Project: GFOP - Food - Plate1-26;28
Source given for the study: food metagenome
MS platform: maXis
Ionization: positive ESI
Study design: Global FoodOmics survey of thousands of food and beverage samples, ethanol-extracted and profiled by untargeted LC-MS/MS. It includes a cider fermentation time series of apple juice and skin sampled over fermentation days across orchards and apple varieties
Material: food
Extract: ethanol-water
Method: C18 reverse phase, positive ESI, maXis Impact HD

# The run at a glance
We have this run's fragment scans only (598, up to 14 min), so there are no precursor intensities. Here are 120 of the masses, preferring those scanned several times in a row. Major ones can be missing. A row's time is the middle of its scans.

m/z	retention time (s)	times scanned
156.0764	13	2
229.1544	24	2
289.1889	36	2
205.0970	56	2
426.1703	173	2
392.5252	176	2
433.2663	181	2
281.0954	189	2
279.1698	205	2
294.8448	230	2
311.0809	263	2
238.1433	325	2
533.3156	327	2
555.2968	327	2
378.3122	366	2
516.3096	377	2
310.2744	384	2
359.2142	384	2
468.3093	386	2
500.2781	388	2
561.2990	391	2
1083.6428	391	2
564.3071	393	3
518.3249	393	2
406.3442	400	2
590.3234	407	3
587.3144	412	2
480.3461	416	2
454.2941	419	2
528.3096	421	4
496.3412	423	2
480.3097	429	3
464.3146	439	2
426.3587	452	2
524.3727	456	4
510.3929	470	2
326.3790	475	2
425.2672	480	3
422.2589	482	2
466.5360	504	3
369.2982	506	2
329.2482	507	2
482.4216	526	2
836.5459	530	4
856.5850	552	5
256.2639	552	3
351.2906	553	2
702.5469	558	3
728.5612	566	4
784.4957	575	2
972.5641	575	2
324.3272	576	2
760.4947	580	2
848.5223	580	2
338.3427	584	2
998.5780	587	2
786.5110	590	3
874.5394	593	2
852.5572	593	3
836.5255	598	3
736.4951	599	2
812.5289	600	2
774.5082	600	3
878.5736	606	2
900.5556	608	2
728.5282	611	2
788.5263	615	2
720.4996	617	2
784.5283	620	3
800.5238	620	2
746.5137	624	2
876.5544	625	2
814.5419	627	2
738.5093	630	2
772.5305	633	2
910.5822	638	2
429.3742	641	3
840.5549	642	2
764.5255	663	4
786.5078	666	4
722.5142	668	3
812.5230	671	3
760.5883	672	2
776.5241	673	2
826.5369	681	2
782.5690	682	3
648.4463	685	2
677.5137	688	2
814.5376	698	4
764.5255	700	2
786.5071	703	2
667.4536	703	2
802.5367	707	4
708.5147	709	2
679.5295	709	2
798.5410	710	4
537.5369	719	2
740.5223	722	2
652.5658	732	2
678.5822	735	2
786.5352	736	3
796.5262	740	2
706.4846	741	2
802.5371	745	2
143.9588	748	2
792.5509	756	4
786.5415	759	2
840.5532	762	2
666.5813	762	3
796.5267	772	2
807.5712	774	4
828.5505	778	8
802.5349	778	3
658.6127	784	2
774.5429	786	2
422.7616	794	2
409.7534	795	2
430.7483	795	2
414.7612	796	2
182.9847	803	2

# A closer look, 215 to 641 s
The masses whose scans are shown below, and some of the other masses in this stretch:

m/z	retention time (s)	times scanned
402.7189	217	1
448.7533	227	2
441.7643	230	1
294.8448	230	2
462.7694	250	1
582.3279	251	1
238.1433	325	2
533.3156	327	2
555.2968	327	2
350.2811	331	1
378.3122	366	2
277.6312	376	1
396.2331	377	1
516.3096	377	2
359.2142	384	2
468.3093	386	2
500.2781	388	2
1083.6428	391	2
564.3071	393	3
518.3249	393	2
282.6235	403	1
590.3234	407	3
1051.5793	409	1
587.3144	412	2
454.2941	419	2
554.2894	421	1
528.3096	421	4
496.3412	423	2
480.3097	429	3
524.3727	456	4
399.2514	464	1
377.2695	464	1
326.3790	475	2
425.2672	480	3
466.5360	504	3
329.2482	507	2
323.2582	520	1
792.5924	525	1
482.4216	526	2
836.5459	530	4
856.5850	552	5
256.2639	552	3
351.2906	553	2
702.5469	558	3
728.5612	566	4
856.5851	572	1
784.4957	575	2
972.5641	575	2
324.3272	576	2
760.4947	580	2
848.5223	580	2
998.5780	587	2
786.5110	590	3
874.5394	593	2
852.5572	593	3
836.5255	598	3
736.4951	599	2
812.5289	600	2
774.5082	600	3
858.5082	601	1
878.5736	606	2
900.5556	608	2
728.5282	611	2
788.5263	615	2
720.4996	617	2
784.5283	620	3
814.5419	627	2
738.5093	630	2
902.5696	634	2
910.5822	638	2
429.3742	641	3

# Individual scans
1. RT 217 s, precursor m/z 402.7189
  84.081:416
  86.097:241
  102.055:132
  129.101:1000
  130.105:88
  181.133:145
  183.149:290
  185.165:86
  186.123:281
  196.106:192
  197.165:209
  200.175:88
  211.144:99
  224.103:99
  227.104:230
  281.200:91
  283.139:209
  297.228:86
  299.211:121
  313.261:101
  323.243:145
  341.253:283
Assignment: By mass alone: 102.055 C4H8NO2+, 84.081 C5H10N+.

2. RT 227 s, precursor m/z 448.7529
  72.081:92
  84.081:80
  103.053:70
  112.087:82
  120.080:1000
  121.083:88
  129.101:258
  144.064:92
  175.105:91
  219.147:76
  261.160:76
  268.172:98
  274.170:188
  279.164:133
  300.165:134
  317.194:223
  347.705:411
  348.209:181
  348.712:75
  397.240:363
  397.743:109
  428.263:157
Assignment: By mass alone: 120.080 C8H10N+, 84.081 C5H10N+, 72.081 C4H10N+.

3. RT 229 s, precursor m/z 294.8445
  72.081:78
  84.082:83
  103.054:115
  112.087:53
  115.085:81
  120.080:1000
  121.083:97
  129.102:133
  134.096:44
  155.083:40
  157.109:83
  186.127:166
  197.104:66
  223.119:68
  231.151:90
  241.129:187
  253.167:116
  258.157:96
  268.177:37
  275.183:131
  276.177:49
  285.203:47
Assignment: By mass alone: 72.081 C4H10N+.

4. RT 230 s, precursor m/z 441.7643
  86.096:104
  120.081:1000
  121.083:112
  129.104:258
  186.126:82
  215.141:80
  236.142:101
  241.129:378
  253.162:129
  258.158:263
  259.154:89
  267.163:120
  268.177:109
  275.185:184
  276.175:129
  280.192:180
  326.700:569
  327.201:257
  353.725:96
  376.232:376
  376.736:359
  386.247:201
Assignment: By mass alone: 120.081 C8H10N+, 86.096 C5H12N+.

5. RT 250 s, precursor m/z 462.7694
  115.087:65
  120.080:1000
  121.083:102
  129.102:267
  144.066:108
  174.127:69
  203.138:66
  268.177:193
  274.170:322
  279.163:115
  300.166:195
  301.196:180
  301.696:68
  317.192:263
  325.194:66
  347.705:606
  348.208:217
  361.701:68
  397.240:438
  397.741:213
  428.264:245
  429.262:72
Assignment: By mass alone: 174.127 C12H16N+, 144.066 C6H10NO3+, 120.080 C8H10N+, 115.087 C5H11N2O+.

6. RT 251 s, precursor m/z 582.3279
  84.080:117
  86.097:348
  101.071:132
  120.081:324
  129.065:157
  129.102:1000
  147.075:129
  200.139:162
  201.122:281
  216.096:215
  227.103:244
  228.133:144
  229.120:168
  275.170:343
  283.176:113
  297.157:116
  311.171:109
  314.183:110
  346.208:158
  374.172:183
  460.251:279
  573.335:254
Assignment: By mass alone: 120.081 C8H10N+, 101.071 C4H9N2O+, 86.097 C5H12N+, 84.080 C5H10N+.

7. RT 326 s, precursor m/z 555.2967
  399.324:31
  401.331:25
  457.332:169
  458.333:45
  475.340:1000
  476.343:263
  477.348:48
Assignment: Tentatively CC(CCCC(CO)CO)C1CCC2C3C(O)CC4CC(OS(=O)(=O)O)CCC4(C)C3CC(O)C12C or a related isomer (C27H48O8S, [M+Na]+). This ion alone may not settle the call. Estimated probability 0.52.
Assigned peaks: 475.340 C27H48NaO5+ loss of SO3

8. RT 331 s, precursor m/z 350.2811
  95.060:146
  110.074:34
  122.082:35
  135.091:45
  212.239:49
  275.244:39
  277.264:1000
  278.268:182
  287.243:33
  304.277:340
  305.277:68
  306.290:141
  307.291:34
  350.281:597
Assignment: Precursor loses CO2 to 306.290. By mass alone: 95.060 C5H7N2+.

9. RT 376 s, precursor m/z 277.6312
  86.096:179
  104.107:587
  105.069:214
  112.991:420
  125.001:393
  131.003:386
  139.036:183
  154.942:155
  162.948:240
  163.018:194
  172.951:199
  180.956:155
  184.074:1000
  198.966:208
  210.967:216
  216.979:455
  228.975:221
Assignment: No confident match or formula.

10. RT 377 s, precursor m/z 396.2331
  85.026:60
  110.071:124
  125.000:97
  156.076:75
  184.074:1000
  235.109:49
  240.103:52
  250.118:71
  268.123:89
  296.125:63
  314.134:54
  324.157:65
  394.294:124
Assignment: By mass alone: 156.076 C6H10N3O2+, 110.071 C5H8N3+.

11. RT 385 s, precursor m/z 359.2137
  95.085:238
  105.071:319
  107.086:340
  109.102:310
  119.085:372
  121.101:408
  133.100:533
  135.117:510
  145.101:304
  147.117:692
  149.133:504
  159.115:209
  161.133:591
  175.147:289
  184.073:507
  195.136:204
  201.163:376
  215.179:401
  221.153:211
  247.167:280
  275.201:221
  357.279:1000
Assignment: By mass alone: 161.133 C12H17+, 149.133 C11H17+, 147.117 C11H15+, 145.101 C11H13+, 135.117 C10H15+, 133.100 C10H13+, 121.101 C9H13+, 119.085 C9H11+, 109.102 C8H13+, 107.086 C8H11+, 95.085 C7H11+.

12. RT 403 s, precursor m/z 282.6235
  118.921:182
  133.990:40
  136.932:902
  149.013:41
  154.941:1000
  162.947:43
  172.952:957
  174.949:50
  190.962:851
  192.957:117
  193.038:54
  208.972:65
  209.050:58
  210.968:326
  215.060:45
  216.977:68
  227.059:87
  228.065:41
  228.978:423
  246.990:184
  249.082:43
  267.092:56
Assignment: Reads as inorganic or metal-containing ion. Estimated probability 0.80.

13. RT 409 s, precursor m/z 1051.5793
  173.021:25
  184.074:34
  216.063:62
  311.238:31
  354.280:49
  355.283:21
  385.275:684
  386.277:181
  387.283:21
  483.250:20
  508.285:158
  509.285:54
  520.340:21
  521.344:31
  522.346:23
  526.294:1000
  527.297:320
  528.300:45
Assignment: Tentative composition C54H89N2O14P2+. Much of the strong signal is not assigned to this ion.

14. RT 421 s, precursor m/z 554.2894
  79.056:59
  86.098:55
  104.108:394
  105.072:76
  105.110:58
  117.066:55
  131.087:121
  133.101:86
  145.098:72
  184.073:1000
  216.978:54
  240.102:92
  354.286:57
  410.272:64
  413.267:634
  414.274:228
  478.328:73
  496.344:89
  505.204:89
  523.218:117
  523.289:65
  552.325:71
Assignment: Precursor loses C2H8NO4P to 413.267. By mass alone: 133.101 C10H13+, 104.108 C5H14NO+.

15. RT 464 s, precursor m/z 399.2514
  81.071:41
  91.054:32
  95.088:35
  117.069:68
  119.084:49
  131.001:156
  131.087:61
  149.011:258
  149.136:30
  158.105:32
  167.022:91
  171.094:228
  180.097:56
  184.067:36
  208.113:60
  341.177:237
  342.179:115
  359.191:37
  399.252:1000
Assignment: Composition C23H36NaO4+; not identified further. This ion alone may not settle the call.

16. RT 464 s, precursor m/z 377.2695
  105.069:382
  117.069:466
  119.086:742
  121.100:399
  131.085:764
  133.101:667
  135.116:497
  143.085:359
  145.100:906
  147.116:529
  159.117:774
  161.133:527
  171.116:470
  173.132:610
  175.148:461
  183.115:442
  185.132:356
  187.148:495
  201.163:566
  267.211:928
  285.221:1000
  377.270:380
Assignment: Probably MG 20:5, C23H36O4, as [M+H]+. Estimated probability 0.80.
Assigned peaks: 105.069 C8H9+; 119.086 C9H11+; 121.100 C9H13+; 131.085 C10H11+; 133.101 C10H13+; 135.116 C10H15+; 143.085 C11H11+; 145.100 C11H13+; 147.116 C11H15+; 159.117 C12H15+; 161.133 C12H17+; 171.116 C13H15+; 173.132 C13H17+; 175.148 C13H19+; 185.132 C14H17+; 187.148 C14H19+; 201.163 C15H21+; 267.211 C20H27+; 285.221 C20H29O+ loss of C3H8O3; 377.270 C23H37O4+ precursor

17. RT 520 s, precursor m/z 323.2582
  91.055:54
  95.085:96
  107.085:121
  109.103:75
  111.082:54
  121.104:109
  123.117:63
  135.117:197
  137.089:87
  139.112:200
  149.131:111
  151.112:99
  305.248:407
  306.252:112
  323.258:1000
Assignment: Tentatively CCCc1oc(CCCCCCCCCCC(=O)O)c(C)c1C or a related isomer (C20H34O3, [M+H]+). Estimated probability 0.53.
Assigned peaks: 91.055 C7H7+; 95.085 C7H11+; 107.085 C8H11+; 123.117 C9H15+; 135.117 C10H15+; 139.112 C9H15O+; 149.131 C11H17+; 151.112 C10H15O+; 305.248 C20H33O2+ loss of H2O; 323.258 C20H35O3+ precursor

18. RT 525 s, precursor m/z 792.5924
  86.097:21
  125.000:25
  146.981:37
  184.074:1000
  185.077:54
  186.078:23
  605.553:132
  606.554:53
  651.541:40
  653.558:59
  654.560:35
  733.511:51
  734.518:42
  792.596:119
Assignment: C46H83NO7P+; most likely C46H82NO7P as [M+H]+. No structure assigned. Estimated probability 0.79.

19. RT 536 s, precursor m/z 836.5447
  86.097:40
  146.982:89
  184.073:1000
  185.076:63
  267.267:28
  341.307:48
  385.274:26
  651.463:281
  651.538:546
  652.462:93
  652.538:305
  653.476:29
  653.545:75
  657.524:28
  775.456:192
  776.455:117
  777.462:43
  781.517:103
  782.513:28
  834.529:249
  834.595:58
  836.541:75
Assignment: C46H79NO10P+; most likely C46H78NO10P as [M+H]+. No structure assigned.

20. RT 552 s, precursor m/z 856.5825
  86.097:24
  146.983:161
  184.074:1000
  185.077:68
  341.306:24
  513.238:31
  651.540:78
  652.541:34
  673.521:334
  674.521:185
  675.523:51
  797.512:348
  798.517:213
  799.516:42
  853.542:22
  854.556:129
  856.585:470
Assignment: Composition C48H84NNaO8P+; not identified further. A better scan would help confirm this. Estimated probability 0.95.
Assigned peaks: 673.521 C45H69O4+; 797.512 C45H75NaO8P+ loss of C3H9N; 798.517 C45H76NaO8P+•; 856.585 C48H84NNaO8P+ precursor

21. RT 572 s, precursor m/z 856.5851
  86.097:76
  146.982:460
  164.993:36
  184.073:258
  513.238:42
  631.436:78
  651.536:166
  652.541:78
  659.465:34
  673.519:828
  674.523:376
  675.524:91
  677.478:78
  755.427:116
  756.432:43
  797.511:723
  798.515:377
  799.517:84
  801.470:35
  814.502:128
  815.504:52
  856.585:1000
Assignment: Tentatively the lipid PC 40:6 (C48H84NO8P, [M+Na]+). Estimated probability 0.55.
Assigned peaks: 146.982 C2H5NaO4P+; 164.993 C2H7NaO5P+; 513.238 C27H39NaO6P+; 797.511 C45H75NaO8P+ loss of C3H9N; 798.515 C45H76NaO8P+•; 856.585 C48H84NNaO8P+ precursor

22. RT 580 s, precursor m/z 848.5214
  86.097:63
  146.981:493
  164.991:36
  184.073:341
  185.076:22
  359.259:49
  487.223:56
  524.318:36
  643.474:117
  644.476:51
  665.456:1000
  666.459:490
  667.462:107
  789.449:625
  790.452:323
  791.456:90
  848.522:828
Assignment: Probably PC 40:10, C48H76NO8P, as [M+Na]+. Estimated probability 0.74.
Assigned peaks: 86.097 C5H12N+; 146.981 C2H5NaO4P+; 359.259 C23H35O3+; 789.449 C45H67NaO8P+ loss of C3H9N; 790.452 C45H68NaO8P+•; 848.522 C48H76NNaO8P+ precursor

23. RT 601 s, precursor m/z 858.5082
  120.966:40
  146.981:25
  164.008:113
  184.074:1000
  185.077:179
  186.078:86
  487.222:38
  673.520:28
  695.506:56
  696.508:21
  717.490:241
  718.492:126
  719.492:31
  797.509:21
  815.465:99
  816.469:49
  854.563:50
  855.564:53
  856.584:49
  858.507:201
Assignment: Tentative composition C49H74NNaO8P+. This ion alone may not settle the call. Estimated probability 0.77.
Assigned peaks: 164.008 C2H8NNaO4P+; 695.506 C47H67O4+; 717.490 C45H68NO4P+•; 815.465 C47H69NaO8P+ loss of C2H5N; 858.507 C49H74NNaO8P+ precursor

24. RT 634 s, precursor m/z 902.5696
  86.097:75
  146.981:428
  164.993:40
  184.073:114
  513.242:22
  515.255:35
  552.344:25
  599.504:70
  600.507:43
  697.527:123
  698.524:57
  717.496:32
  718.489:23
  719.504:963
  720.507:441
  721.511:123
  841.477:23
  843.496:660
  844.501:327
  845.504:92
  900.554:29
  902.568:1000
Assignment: Precursor loses C3H9N to 843.496. By mass alone: 86.097 C5H12N+.

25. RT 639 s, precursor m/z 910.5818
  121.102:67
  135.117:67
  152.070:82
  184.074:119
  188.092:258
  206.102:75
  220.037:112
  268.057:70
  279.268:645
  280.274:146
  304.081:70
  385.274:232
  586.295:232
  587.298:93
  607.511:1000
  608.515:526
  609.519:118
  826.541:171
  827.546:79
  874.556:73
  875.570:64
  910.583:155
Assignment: Tentatively CCC=CCC=CCC=CCC=CCC=CCC=CCCC(=O)OC(COC=CCCCCCCCCCCCCCC)COP(=O)(O)OCCNCC1(O)OCC(O)C(O)C1O or a related isomer (C49H84NO12P, [M+H]+). Estimated probability 0.58.
Assigned peaks: 121.102 C9H13+; 135.117 C10H15+; 152.070 C8H10NO2+; 188.092 C8H14NO4+; 206.102 C8H16NO5+; 220.037 C7H11NO5P+; 268.057 C8H15NO7P+; 279.268 C19H35O+; 304.081 C15H14NO6+; 385.274 C25H37O3+; 607.511 C34H71O8+; 608.515 C37H71NO3P+; 826.541 C48H77NO8P+; 874.556 C49H81NO10P+ loss of 2 H2O; 910.583 C49H85NO12P+ precursor

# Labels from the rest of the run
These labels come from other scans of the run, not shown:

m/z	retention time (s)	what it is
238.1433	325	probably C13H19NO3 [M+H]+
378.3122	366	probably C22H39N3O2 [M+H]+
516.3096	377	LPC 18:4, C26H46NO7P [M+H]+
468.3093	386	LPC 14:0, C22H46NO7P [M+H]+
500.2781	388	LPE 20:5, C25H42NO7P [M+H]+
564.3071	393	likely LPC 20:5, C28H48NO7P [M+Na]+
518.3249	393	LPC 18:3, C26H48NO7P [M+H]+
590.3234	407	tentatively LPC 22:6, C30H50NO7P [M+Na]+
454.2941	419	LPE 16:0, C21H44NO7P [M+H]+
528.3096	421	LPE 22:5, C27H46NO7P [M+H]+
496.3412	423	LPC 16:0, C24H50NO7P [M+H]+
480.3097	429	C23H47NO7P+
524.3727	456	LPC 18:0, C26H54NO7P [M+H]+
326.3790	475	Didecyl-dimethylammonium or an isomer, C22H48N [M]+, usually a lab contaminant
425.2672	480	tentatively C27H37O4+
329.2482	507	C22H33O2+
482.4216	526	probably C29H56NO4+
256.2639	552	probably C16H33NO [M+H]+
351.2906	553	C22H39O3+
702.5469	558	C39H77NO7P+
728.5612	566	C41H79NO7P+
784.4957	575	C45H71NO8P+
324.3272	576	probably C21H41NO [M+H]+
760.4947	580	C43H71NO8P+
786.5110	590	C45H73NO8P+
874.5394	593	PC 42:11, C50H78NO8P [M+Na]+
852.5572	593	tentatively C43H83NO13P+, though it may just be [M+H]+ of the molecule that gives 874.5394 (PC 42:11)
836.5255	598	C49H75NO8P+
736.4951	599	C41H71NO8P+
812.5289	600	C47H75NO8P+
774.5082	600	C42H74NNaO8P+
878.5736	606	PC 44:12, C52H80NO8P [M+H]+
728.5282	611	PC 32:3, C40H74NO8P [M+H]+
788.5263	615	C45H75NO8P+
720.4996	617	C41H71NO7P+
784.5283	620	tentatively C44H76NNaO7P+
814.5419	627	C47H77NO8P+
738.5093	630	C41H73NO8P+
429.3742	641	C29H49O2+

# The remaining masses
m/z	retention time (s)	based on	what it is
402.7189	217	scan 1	unknown
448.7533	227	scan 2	unknown
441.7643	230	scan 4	unknown
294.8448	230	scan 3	unknown
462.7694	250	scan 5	unknown
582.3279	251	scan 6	unknown
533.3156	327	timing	probably [M+H]+ of the molecule that gives 555.2968 (C27H48O8S)
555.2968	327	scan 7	tentatively CC(CCCC(CO)CO)C1CCC2C3C(O)CC4CC(OS(=O)(=O)O)CCC4(C)C3CC(O)C12C or an isomer, C27H48O8S [M+Na]+
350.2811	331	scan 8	unknown
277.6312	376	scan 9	unknown
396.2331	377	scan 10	unknown
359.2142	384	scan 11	unknown
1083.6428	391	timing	probably [2M+H]+ of the molecule that gives 564.3071 (likely LPC 20:5)
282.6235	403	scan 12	probably an inorganic or metal-containing ion
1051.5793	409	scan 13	tentatively C54H89N2O14P2+ (the spectrum may be mixed)
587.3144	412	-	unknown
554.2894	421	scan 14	unknown
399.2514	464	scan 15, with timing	probably [M+Na]+ of the molecule that gives 377.2695 (likely MG 20:5)
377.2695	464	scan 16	likely MG 20:5, C23H36O4 [M+H]+
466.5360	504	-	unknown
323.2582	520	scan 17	tentatively CCCc1oc(CCCCCCCCCCC(=O)O)c(C)c1C or an isomer, C20H34O3 [M+H]+
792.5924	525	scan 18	probably C46H82NO7P [M+H]+
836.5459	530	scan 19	probably C46H78NO10P [M+H]+
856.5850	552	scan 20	probably C48H84NNaO8P+
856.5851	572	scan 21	tentatively PC 40:6, C48H84NO8P [M+Na]+
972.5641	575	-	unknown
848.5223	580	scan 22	likely PC 40:10, C48H76NO8P [M+Na]+
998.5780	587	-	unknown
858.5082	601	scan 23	tentatively C49H74NNaO8P+
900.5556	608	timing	probably [M+Na]+ of the molecule that gives 878.5736 (PC 44:12)
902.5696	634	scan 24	unknown
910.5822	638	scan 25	tentatively CCC=CCC=CCC=CCC=CCC=CCC=CCCC(=O)OC(COC=CCCCCCCCCCCCCCC)COP(=O)(O)OCCNCC1(O)OCC(O)C(O)C1O or an isomer, C49H84NO12P [M+H]+

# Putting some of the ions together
- At 327 s, 2 masses probably come from one molecule, tentatively CC(CCCC(CO)CO)C1CCC2C3C(O)CC4CC(OS(=O)(=O)O)CCC4(C)C3CC(O)C12C or an isomer (C27H48O8S): 555.2968 [M+Na]+ and 533.3156 [M+H]+.
- At 393 s, 2 masses probably come from one molecule, likely LPC 20:5 (C28H48NO7P): 564.3071 [M+Na]+ and 1083.6428 [2M+H]+.
- At 464 s, 2 masses probably come from one molecule, likely MG 20:5 (C23H36O4): 377.2695 [M+H]+ and 399.2514 [M+Na]+.
- At 606 s, 2 masses probably come from one molecule, PC 44:12 (C52H80NO8P): 878.5736 [M+H]+ and 900.5556 [M+Na]+.